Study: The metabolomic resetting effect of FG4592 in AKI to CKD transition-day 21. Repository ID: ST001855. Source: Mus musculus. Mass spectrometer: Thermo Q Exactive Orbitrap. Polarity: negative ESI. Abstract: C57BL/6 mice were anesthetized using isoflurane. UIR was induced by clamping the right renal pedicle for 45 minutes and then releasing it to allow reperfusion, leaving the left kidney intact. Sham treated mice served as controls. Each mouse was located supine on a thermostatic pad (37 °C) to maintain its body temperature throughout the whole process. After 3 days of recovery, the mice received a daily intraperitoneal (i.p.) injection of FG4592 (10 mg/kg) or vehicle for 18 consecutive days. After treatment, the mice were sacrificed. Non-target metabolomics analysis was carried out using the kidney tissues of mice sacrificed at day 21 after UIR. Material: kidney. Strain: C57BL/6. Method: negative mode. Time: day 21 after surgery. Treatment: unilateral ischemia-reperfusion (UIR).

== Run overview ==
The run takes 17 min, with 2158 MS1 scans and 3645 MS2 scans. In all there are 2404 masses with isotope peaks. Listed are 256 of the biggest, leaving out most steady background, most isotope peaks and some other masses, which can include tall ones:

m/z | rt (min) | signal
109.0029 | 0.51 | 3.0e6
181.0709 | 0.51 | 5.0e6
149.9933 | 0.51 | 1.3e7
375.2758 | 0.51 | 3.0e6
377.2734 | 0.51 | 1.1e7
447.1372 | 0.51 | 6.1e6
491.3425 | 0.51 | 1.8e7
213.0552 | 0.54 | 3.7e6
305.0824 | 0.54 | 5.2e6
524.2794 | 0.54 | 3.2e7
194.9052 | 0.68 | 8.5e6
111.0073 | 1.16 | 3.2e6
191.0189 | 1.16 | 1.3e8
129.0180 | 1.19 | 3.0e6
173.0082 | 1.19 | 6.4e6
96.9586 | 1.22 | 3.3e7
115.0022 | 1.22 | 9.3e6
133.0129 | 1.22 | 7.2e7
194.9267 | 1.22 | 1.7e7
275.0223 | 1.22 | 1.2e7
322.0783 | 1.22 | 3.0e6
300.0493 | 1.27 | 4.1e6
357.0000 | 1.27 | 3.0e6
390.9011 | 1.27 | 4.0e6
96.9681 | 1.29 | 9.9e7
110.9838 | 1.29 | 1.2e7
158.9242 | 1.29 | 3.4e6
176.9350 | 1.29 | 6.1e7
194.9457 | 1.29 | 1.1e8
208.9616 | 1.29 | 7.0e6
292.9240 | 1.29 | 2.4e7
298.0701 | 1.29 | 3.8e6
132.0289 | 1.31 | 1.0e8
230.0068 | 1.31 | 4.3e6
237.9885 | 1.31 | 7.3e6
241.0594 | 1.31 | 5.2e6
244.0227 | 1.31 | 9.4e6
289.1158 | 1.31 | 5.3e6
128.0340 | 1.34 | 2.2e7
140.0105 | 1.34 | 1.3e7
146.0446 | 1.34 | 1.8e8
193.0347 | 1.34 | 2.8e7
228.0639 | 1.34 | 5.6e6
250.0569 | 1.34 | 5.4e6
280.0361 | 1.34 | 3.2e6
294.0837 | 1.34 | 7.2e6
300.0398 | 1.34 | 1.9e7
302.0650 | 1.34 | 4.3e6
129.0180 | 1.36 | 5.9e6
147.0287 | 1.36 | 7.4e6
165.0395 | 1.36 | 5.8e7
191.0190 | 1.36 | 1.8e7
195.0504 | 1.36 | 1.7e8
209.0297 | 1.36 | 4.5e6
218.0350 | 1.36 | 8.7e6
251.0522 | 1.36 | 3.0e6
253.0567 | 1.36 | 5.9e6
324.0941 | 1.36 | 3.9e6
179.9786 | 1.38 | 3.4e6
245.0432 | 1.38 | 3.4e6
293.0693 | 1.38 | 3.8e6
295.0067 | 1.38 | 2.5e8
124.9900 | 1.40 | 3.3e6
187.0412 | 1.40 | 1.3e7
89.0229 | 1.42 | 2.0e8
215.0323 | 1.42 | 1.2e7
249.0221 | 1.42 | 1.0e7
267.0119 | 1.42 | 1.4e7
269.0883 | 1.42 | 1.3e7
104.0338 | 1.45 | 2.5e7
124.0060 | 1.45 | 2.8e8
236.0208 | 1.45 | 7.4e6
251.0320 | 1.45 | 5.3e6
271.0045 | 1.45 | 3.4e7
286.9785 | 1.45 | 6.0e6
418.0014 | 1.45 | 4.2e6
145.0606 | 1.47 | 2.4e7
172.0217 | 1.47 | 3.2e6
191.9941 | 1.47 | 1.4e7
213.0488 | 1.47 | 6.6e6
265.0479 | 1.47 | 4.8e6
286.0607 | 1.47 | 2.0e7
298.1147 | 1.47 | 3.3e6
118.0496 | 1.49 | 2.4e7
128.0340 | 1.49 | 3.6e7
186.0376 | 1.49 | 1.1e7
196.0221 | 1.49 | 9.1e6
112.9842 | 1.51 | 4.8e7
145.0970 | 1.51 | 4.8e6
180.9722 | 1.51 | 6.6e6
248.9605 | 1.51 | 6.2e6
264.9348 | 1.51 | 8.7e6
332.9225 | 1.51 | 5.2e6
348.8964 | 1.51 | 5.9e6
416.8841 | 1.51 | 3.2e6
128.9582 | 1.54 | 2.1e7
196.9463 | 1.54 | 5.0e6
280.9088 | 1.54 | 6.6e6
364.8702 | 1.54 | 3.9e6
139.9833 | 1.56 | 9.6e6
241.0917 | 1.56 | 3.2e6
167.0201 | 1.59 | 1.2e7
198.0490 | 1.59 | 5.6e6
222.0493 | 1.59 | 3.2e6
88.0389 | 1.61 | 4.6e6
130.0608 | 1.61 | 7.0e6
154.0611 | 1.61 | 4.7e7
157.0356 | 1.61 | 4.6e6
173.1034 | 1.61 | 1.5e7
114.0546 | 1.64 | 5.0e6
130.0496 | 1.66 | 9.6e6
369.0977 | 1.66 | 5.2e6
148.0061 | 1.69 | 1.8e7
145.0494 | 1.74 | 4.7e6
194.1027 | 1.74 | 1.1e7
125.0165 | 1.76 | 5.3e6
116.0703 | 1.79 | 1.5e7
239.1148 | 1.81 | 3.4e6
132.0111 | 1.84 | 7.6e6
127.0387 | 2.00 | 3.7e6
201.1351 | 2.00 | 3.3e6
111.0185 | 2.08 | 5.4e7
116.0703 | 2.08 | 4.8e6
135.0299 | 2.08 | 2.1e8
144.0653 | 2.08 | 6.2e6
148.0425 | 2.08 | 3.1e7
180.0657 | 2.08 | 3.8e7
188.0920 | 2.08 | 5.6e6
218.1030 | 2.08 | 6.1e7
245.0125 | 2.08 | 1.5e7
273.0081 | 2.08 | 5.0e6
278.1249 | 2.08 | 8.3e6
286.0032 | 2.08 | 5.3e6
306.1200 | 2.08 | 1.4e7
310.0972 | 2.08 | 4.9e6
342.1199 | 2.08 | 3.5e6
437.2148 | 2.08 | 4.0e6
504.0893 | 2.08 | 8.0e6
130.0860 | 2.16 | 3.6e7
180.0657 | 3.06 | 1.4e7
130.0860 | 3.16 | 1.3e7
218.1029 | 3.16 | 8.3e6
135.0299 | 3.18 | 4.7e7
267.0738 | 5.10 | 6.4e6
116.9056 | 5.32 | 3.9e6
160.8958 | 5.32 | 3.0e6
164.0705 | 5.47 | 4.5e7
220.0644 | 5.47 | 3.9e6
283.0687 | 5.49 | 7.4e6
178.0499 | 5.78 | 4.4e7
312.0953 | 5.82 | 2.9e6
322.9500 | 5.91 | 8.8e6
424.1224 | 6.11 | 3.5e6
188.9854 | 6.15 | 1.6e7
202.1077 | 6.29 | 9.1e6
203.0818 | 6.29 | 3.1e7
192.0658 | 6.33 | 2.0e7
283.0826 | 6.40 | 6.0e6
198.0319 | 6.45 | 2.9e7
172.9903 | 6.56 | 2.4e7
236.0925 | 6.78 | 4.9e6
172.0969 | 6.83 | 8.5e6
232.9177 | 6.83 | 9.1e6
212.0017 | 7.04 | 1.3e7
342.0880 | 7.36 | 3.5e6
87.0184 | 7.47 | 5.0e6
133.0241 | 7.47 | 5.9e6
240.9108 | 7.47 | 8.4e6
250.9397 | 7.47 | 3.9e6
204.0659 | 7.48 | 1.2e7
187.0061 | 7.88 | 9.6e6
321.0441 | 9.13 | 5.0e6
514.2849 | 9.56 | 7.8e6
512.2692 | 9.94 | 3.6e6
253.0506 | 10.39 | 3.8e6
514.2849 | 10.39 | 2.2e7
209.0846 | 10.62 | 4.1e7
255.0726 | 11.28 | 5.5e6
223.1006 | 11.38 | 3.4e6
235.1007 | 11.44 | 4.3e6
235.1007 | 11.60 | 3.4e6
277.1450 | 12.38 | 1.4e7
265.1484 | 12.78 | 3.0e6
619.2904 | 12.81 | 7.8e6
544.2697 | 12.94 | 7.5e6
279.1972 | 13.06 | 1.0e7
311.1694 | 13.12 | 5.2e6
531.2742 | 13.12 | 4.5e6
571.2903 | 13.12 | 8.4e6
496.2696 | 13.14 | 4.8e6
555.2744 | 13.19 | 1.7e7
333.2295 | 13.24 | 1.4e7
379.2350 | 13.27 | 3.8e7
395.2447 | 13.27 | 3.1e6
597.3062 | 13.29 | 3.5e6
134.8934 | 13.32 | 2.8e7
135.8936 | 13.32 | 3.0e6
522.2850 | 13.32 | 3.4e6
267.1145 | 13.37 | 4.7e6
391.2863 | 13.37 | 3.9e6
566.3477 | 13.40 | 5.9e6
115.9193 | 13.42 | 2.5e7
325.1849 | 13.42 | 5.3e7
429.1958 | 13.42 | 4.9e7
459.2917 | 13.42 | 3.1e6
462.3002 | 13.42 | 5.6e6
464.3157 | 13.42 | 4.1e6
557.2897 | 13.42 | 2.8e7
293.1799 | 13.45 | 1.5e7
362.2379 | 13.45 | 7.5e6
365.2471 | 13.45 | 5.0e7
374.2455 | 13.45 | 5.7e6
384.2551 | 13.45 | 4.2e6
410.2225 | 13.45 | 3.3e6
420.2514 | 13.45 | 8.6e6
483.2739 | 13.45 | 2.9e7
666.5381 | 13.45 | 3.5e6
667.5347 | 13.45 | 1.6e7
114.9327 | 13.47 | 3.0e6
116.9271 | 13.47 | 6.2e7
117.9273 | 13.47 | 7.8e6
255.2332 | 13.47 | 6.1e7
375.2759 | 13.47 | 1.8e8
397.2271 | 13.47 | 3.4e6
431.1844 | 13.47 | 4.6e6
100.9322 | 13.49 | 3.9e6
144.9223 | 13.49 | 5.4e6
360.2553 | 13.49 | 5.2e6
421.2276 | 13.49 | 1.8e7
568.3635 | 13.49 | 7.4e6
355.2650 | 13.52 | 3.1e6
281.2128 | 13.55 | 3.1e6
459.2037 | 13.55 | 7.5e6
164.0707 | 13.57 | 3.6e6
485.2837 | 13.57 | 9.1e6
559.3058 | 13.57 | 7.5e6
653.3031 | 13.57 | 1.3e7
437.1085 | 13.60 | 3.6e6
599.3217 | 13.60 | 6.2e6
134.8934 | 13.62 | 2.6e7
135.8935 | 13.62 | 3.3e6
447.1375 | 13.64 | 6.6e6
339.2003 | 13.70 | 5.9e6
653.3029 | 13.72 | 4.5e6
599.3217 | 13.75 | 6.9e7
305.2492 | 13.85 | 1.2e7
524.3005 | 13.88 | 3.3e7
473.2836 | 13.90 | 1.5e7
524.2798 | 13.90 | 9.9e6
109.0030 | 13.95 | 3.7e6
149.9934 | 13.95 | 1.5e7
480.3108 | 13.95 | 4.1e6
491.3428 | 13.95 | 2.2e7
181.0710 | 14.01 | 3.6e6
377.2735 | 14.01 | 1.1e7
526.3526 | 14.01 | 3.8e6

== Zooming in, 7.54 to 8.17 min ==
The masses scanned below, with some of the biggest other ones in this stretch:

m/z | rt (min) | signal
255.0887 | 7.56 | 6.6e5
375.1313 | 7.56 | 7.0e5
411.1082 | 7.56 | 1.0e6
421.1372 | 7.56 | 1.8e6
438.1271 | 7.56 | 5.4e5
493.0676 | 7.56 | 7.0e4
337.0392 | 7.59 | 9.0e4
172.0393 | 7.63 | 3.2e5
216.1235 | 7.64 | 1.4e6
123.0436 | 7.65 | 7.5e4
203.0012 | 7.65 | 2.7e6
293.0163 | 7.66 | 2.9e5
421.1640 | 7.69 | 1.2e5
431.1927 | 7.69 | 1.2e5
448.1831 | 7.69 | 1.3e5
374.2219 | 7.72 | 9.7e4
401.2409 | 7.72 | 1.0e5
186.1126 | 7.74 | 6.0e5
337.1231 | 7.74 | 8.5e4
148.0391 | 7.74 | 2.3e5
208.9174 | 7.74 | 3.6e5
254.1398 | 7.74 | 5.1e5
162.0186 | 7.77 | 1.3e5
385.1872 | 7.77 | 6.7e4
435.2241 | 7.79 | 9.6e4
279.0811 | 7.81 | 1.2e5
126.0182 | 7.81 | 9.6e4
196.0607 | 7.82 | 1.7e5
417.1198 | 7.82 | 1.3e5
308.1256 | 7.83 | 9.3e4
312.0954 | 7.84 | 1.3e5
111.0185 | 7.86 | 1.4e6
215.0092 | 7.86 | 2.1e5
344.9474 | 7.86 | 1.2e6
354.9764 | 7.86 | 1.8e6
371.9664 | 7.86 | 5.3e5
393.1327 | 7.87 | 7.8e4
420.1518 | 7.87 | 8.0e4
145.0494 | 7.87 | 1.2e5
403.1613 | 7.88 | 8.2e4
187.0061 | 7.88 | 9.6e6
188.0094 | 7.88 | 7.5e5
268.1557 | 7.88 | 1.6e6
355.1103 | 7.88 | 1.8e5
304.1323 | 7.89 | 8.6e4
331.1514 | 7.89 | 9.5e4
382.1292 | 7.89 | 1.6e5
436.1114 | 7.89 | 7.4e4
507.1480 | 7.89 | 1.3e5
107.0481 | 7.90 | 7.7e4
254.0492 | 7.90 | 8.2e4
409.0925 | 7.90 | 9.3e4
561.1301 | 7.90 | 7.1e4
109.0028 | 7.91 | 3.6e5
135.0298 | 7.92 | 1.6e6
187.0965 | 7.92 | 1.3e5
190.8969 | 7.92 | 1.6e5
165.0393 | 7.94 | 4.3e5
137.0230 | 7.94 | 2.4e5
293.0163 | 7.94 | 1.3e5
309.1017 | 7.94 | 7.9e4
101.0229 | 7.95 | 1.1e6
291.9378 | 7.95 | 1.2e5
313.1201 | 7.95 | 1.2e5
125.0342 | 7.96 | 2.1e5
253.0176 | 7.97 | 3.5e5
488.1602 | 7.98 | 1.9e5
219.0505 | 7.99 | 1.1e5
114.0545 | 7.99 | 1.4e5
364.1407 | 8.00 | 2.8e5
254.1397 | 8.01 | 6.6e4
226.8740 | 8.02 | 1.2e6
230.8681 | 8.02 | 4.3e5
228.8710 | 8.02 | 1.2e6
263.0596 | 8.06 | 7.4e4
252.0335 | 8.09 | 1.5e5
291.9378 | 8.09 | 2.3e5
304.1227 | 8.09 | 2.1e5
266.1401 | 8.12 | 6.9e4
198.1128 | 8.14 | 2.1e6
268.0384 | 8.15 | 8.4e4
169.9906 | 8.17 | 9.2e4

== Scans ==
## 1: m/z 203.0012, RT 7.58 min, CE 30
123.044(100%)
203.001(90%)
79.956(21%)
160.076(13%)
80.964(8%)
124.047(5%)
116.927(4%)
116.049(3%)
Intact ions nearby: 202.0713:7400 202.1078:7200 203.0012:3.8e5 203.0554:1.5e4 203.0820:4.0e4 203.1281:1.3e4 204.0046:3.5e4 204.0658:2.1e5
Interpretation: C7H7O5S-; most likely C7H8O5S as [M-H]-. No structure assigned. Confidence 0.98. Class: Organic sulfuric acids and derivatives.
Peaks:
  m/z 203.001 precursor
  m/z 123.044 C7H7O2- loss of SO3
  m/z 80.964 HO3S-

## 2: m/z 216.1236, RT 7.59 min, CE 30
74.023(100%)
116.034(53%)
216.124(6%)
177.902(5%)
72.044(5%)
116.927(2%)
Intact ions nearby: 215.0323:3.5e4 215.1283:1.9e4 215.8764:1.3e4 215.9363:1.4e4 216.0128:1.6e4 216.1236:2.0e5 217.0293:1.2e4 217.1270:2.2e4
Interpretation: C10H18NO4-; most likely C10H19NO4 as [M-H]-. No structure assigned. Confidence 1.00.
Candidates for C10H19NO4 [M-H]-, with the chance of each:
  0.15 2-(3-hydroxyoctanoylamino)acetic acid, CCCCCC(O)CC(=O)NCC(=O)O (in silico)
  0.85 something else
Peaks:
  m/z 216.124 precursor
  m/z 116.034 C4H6NO3-
  m/z 74.023 C2H4NO2-
  m/z 72.044 C3H6NO-

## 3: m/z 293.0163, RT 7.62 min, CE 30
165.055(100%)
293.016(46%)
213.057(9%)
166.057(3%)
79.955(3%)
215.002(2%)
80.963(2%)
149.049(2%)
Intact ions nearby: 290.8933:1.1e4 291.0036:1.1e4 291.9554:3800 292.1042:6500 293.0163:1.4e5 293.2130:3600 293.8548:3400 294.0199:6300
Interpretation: Candidate ion formulas, none certain: C10H13O6S2- 0.13.

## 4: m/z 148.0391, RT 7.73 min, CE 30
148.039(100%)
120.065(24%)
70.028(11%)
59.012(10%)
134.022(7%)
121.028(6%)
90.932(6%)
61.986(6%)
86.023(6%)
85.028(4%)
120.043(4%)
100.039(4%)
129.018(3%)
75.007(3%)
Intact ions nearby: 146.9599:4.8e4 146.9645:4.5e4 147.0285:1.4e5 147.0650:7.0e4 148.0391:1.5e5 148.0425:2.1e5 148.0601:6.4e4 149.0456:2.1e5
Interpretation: Small ions: 70.028 C3H4NO-. The spectrum may be mixed.

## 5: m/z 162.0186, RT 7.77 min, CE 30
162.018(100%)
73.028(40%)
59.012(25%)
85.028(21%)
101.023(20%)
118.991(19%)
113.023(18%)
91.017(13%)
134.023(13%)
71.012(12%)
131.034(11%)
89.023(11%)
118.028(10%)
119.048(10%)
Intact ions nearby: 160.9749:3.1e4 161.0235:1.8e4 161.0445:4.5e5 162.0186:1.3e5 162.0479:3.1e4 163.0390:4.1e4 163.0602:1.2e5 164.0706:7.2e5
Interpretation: Mass differences fit CO to 134.023, CO2 to 118.028.

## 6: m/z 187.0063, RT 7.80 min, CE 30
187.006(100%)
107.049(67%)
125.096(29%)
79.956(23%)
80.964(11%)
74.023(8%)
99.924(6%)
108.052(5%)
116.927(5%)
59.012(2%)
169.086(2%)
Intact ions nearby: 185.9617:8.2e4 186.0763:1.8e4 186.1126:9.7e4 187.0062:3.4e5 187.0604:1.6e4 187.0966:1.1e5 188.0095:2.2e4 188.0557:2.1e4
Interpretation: C7H7O4S-; most likely C7H8O4S as [M-H]-. No structure assigned. Confidence 0.97.
Candidates for C7H8O4S [M-H]-, with the chance of each:
  0.10 o-cresol sulfate, Cc1ccccc1OS(=O)(=O)O
  0.09 p-Cresol sulfate, Cc1ccc(OS(=O)(=O)O)cc1
  0.04 (3-methylphenyl) hydrogen sulfate, Cc1cccc(OS(=O)(=O)O)c1
  0.77 something else
Peaks:
  m/z 187.006 precursor
  m/z 107.049 C7H7O- loss of SO3
  m/z 80.964 HO3S-

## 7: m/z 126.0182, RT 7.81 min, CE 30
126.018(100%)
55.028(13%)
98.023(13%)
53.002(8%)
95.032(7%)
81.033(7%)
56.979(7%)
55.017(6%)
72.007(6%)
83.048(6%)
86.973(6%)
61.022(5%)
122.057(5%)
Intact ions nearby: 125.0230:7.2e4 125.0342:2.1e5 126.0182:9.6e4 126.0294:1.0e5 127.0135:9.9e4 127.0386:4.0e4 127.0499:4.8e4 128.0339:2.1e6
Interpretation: C5H4NO3-; most likely C5H5NO3 as [M-H]-. No structure assigned. The spectrum may be mixed.

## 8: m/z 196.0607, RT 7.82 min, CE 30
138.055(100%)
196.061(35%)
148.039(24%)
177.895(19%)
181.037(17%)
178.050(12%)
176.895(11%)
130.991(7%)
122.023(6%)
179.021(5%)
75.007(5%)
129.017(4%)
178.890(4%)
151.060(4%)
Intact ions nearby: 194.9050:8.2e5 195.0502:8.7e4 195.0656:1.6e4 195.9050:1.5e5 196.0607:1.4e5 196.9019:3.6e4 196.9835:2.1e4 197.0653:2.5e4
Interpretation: Best ion formula, uncertain: C9H10NO4-. Confidence 0.75. The spectrum may be mixed.
Peaks:
  m/z 196.061 precursor
  m/z 178.050 C9H8NO3- loss of H2O
  m/z 148.039 C8H6NO2- loss of CH4O2
  m/z 138.055 C7H8NO2- loss of C2H2O2
  m/z 129.017 C5H5O4- loss of C4H5N
  m/z 122.023 C6H4NO2- loss of C3H6O2
  m/z 75.007 C2H3O3-

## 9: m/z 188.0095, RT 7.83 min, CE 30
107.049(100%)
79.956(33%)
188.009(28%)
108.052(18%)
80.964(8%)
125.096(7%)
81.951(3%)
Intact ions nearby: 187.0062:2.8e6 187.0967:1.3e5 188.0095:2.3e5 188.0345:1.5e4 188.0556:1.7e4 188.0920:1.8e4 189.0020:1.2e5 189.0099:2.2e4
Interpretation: Ion formula C7H7O4S-; adduct and structure open. Confidence 0.98. Class: Organic sulfuric acids and derivatives. What was isolated is the M+1 isotope of that ion.

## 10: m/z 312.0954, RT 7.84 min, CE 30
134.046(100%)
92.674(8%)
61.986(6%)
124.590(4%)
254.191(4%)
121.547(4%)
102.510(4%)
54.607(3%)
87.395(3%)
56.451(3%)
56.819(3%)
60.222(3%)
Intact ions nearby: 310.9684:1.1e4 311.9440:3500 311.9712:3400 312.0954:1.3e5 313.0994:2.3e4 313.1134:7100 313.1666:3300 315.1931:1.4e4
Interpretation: Best ion formula, uncertain: C11H14N5O6-. Confidence 0.51.
Candidates for C10H13N5O4 [M+HCOO]-, with the chance of each:
  0.41 Adenosine, Nc1ncnc2c1ncn2C1OC(CO)C(O)C1O
  0.59 something else

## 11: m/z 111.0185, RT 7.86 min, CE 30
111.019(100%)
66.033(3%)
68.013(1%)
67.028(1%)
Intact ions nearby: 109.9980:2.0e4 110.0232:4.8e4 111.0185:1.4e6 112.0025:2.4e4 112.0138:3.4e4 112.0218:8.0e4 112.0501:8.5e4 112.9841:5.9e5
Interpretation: C4H3N2O2-; most likely C4H4N2O2 as [M-H]-. No structure assigned.

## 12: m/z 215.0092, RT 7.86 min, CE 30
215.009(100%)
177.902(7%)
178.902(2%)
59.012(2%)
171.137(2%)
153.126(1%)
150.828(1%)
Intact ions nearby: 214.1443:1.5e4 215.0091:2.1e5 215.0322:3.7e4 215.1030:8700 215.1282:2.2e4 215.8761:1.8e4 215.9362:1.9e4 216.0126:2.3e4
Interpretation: Reads as inorganic or metal-containing ion. Confidence 0.80.

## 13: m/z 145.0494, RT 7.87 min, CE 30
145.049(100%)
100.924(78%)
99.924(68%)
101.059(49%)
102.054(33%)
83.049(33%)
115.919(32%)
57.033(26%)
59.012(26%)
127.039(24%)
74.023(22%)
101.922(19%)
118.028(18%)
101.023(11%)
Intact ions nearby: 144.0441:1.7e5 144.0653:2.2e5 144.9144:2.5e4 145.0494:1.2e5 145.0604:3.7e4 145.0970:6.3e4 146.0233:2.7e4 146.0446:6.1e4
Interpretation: Mass differences fit H2O to 127.039, CO2 to 101.059. Small ions: 59.012 C2H3O2-, 57.033 C3H5O-. The spectrum may be mixed.

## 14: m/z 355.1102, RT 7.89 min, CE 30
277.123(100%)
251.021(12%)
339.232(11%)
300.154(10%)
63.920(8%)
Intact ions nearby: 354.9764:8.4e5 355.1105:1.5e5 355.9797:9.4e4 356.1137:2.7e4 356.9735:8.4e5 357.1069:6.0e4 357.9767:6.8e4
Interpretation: Best ion formula, uncertain: C13H24ClN2O5S-. This ion alone may not settle the call. The spectrum may be mixed.

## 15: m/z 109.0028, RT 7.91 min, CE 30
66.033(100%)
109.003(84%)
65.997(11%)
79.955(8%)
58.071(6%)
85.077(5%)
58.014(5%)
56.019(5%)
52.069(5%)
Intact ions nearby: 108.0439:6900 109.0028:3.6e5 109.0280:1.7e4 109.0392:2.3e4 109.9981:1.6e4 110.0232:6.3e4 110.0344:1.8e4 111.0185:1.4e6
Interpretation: Mass differences fit HNCO to 65.997.

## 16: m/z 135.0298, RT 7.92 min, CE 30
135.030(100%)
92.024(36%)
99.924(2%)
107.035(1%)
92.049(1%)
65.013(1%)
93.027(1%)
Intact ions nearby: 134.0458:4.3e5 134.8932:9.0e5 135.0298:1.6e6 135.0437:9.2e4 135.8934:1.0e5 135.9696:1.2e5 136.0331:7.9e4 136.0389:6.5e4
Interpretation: Mass differences fit HNCO to 92.024. Candidate ion formulas, none certain: C5H3N4O- 0.52. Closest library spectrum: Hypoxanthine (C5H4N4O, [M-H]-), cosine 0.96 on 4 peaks; too weak to name it.

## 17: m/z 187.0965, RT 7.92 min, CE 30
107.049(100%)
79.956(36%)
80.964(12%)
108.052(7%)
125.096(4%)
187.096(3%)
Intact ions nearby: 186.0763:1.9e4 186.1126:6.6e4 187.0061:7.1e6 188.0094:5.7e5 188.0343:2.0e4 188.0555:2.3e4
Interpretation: C9H15O4-; most likely C9H16O4 as [M-H]-. No structure assigned. Confidence 0.96.
Candidates for C9H16O4 [M-H]-, with the chance of each:
  0.09 3,4-dimethylheptanedioic acid, CC(CCC(=O)O)C(C)CC(=O)O
  0.05 Azelaic acid, O=C(O)CCCCCCCC(=O)O
  0.86 something else
Peaks:
  m/z 187.096 precursor
  m/z 125.096 C8H13O- loss of CH2O3
  m/z 107.049 C7H7O-

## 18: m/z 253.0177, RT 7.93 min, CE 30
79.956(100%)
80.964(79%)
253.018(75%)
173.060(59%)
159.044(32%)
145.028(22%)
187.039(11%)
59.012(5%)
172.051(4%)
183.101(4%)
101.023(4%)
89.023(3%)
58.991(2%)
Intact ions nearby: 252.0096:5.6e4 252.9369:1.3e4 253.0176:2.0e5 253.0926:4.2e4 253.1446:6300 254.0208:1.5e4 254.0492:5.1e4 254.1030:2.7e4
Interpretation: Ion formula C11H9O5S-; adduct and structure open. Confidence 0.99.
Peaks:
  m/z 253.018 precursor
  m/z 187.039 C11H7O3- loss of H2O2S
  m/z 173.060 C11H9O2- loss of SO3
  m/z 159.044 C10H7O2- loss of CH2O3S
  m/z 145.028 C9H5O2-
  m/z 80.964 HO3S-
  m/z 59.012 C2H3O2-

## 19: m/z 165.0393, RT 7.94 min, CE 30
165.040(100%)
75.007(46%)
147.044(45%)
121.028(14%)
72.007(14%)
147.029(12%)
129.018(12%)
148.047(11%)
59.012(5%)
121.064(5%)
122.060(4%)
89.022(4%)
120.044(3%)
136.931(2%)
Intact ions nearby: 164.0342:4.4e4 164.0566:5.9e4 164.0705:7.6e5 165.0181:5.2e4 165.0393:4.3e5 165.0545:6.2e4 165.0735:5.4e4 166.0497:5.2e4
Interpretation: Ion formula C5H9O6-; adduct and structure open.

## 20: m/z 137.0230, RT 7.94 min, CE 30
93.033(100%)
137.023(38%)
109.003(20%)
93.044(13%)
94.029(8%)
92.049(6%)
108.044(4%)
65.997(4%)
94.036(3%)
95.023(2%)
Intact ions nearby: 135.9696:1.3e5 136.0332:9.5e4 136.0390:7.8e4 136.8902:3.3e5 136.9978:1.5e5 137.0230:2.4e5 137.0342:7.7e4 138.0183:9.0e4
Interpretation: Mass differences fit CO2 to 93.033. Candidate ion formulas, none certain: C7H5O3- 0.86. If right, neutral C7H6O3, [M-H]-. The spectrum may be mixed.

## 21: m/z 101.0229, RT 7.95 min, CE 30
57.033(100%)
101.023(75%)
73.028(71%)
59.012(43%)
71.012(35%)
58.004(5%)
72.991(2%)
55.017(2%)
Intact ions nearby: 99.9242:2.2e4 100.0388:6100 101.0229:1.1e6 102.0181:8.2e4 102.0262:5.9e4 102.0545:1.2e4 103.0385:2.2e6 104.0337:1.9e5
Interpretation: Ion formula C4H5O3-; adduct and structure open. A better scan would help confirm this. Confidence 0.98.
Peaks:
  m/z 101.023 precursor
  m/z 73.028 C3H5O2- loss of CO
  m/z 71.012 C3H3O2- loss of CH2O
  m/z 59.012 C2H3O2- loss of C2H2O
  m/z 57.033 C3H5O- loss of CO2

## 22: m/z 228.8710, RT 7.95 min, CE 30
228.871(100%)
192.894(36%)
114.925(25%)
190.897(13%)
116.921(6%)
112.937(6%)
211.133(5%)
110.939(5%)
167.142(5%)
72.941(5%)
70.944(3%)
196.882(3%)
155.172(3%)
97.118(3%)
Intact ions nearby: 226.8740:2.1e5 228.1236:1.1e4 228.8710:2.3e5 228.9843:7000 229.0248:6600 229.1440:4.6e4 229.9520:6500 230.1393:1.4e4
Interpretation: Reads as inorganic or metal-containing ion. Confidence 0.80.

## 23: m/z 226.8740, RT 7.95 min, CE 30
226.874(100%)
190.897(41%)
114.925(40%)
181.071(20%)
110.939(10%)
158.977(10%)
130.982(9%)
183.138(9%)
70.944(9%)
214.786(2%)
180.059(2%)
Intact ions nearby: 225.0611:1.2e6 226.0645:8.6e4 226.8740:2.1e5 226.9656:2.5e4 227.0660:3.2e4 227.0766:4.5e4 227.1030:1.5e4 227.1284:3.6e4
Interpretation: Reads as inorganic or metal-containing ion. Confidence 0.80.

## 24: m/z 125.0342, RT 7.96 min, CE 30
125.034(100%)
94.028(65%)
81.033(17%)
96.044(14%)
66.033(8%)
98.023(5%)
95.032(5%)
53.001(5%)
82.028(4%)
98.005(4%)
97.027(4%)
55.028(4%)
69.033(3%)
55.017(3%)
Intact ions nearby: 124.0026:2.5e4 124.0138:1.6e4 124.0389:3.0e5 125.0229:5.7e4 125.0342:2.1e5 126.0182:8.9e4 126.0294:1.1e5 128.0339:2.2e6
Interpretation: C5H5N2O2-; most likely C5H6N2O2 as [M-H]-. No structure assigned.

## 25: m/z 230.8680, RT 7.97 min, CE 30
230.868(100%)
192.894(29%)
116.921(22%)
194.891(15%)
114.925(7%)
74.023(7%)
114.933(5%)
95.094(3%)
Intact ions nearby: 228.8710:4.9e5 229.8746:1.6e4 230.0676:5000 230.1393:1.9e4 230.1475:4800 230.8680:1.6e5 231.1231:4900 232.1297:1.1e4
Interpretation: Reads as inorganic or metal-containing ion. Confidence 0.80.

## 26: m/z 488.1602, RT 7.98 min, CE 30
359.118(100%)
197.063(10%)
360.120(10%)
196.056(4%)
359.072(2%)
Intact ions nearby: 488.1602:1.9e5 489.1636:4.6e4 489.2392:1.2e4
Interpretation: Mass differences fit C5H7NO3 to 359.118.

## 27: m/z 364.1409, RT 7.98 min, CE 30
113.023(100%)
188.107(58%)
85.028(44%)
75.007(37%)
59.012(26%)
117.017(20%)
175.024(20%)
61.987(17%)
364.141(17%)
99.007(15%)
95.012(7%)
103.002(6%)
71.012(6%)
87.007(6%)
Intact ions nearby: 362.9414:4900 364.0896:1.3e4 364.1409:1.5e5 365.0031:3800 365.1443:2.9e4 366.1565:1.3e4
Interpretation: Mass differences fit C6H8O6 to 188.107. Small ions: 103.002 C3H3O4-, 87.007 C3H3O3-, 75.007 C2H3O3-, 71.012 C3H3O2-, 59.012 C2H3O2-. Candidate ion formulas, none certain: C18H22NO7- 0.40; C15H26NO7S- 0.39.

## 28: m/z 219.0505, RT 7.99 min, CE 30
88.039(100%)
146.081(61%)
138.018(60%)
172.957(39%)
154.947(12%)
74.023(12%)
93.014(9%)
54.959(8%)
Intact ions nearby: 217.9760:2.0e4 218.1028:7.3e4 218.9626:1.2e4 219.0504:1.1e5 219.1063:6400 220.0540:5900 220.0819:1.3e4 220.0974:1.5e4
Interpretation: Small ions: 88.039 C3H6NO2-, 74.023 C2H4NO2-.

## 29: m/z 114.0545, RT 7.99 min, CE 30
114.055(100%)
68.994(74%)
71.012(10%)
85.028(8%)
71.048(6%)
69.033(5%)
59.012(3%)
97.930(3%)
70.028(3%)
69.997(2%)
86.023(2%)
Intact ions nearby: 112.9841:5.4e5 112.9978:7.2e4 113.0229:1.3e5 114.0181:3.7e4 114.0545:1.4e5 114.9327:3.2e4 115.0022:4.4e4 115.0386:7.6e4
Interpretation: C5H8NO2-; most likely C5H9NO2 as [M-H]-. No structure assigned.

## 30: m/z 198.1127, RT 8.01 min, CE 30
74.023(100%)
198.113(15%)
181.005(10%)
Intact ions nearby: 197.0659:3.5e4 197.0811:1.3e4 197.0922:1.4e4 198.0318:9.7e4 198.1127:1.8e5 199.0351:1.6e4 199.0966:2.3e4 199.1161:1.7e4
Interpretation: C10H16NO3-; most likely C10H17NO3 as [M-H]-. No structure assigned. Confidence 0.84.
Peaks:
  m/z 198.113 precursor
  m/z 74.023 C2H4NO2-

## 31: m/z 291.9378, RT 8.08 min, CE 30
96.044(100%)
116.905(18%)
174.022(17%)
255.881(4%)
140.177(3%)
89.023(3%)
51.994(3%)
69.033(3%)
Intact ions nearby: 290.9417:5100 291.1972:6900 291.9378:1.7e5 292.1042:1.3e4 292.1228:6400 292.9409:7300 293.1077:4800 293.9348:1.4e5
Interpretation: Candidate ion formulas, none certain: C9H8BrClNO3- 0.32.

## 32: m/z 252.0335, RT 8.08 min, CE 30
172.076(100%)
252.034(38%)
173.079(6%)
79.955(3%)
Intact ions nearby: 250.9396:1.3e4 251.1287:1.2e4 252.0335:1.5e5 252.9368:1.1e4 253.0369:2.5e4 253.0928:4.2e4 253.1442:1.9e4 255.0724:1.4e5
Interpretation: Mass differences fit SO3 to 172.076. Candidate ion formulas, none certain: C11H10NO4S- 0.34.

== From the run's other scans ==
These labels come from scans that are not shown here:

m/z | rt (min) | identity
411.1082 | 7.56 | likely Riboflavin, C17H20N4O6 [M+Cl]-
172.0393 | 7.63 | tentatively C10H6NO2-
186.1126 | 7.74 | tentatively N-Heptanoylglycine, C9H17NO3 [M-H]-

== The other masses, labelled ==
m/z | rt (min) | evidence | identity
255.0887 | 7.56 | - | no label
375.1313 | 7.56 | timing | probably [M-H]- of the molecule that gives 411.1082 (likely Riboflavin)
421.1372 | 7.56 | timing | probably [M+HCOO]- of the molecule that gives 411.1082 (likely Riboflavin)
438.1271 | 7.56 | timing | probably [M+NO3]- of the molecule that gives 411.1082 (likely Riboflavin)
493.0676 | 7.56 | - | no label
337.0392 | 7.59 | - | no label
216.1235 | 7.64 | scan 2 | probably C10H19NO4 [M-H]-
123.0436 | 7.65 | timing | probably an in-source fragment of the molecule that gives 203.0012 (C7H8O5S)
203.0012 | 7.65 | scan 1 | probably C7H8O5S [M-H]-
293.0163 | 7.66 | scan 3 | no label
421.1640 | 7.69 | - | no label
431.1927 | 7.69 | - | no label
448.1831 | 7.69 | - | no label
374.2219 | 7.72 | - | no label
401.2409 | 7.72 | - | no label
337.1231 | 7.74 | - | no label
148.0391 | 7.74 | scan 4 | no label
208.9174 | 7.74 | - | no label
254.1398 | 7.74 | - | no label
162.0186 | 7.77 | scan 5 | no label
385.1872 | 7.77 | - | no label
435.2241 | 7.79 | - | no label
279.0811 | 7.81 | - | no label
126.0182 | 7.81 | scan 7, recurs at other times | probably C5H5NO3 [M-H]- (the spectrum may be mixed) (perhaps background, or a peak's tail)
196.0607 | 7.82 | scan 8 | tentatively C9H10NO4- (the spectrum may be mixed)
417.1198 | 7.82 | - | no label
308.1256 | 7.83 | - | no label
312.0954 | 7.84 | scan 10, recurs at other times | tentatively C11H14N5O6- (perhaps background, or a peak's tail)
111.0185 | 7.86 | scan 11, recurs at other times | probably C4H4N2O2 [M-H]- (perhaps background, or a peak's tail)
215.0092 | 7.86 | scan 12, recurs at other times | probably an inorganic or metal-containing ion (perhaps background, or a peak's tail)
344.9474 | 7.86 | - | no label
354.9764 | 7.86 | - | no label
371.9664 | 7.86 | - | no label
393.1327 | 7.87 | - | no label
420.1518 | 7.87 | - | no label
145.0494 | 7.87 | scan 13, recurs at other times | no label (perhaps background, or a peak's tail)
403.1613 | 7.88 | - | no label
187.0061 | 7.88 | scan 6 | probably C7H8O4S [M-H]-
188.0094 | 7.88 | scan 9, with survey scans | probably an isotope peak of 187.0061
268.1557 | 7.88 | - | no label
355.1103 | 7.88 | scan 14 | tentatively C13H24ClN2O5S- (the spectrum may be mixed)
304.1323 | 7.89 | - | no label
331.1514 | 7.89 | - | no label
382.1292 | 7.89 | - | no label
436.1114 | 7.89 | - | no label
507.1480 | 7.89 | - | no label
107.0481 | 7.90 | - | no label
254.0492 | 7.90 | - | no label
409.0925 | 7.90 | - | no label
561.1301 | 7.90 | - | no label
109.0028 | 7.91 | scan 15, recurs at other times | no label (perhaps background, or a peak's tail)
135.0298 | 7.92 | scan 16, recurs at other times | no label (perhaps background, or a peak's tail)
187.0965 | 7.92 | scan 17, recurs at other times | probably C9H16O4 [M-H]- (perhaps background, or a peak's tail)
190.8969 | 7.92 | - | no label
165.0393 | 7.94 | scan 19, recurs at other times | probably C5H9O6- (perhaps background, or a peak's tail)
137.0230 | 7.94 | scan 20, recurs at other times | no label (perhaps background, or a peak's tail)
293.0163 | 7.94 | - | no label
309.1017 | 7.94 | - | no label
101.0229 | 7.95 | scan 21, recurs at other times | probably C4H5O3- (perhaps background, or a peak's tail)
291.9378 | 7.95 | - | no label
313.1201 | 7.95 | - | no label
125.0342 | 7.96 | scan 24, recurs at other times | probably C5H6N2O2 [M-H]- (perhaps background, or a peak's tail)
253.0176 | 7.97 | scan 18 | C11H9O5S-
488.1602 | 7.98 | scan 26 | no label
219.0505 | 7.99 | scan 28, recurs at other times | no label (perhaps background, or a peak's tail)
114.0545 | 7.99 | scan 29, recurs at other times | probably C5H9NO2 [M-H]- (perhaps background, or a peak's tail)
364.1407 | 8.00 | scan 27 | no label
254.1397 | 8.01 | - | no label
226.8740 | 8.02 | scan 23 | probably an inorganic or metal-containing ion
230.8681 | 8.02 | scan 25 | probably an inorganic or metal-containing ion
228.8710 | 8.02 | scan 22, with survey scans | probably an isotope peak of 226.8740
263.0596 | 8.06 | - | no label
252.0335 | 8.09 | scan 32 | no label
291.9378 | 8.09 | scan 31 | no label
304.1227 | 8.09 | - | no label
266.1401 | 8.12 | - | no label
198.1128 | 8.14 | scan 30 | probably C10H17NO3 [M-H]-
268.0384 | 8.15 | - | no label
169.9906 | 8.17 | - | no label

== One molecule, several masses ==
- At 7.56 min, 4 masses probably come from one molecule, likely Riboflavin (C17H20N4O6): 411.1082 [M+Cl]-, 375.1313 [M-H]-, 421.1372 [M+HCOO]- and 438.1271 [M+NO3]-.
- At 7.65 min, 2 masses probably come from one molecule, C7H8O5S: 203.0012 [M-H]- and 123.0436 fragment.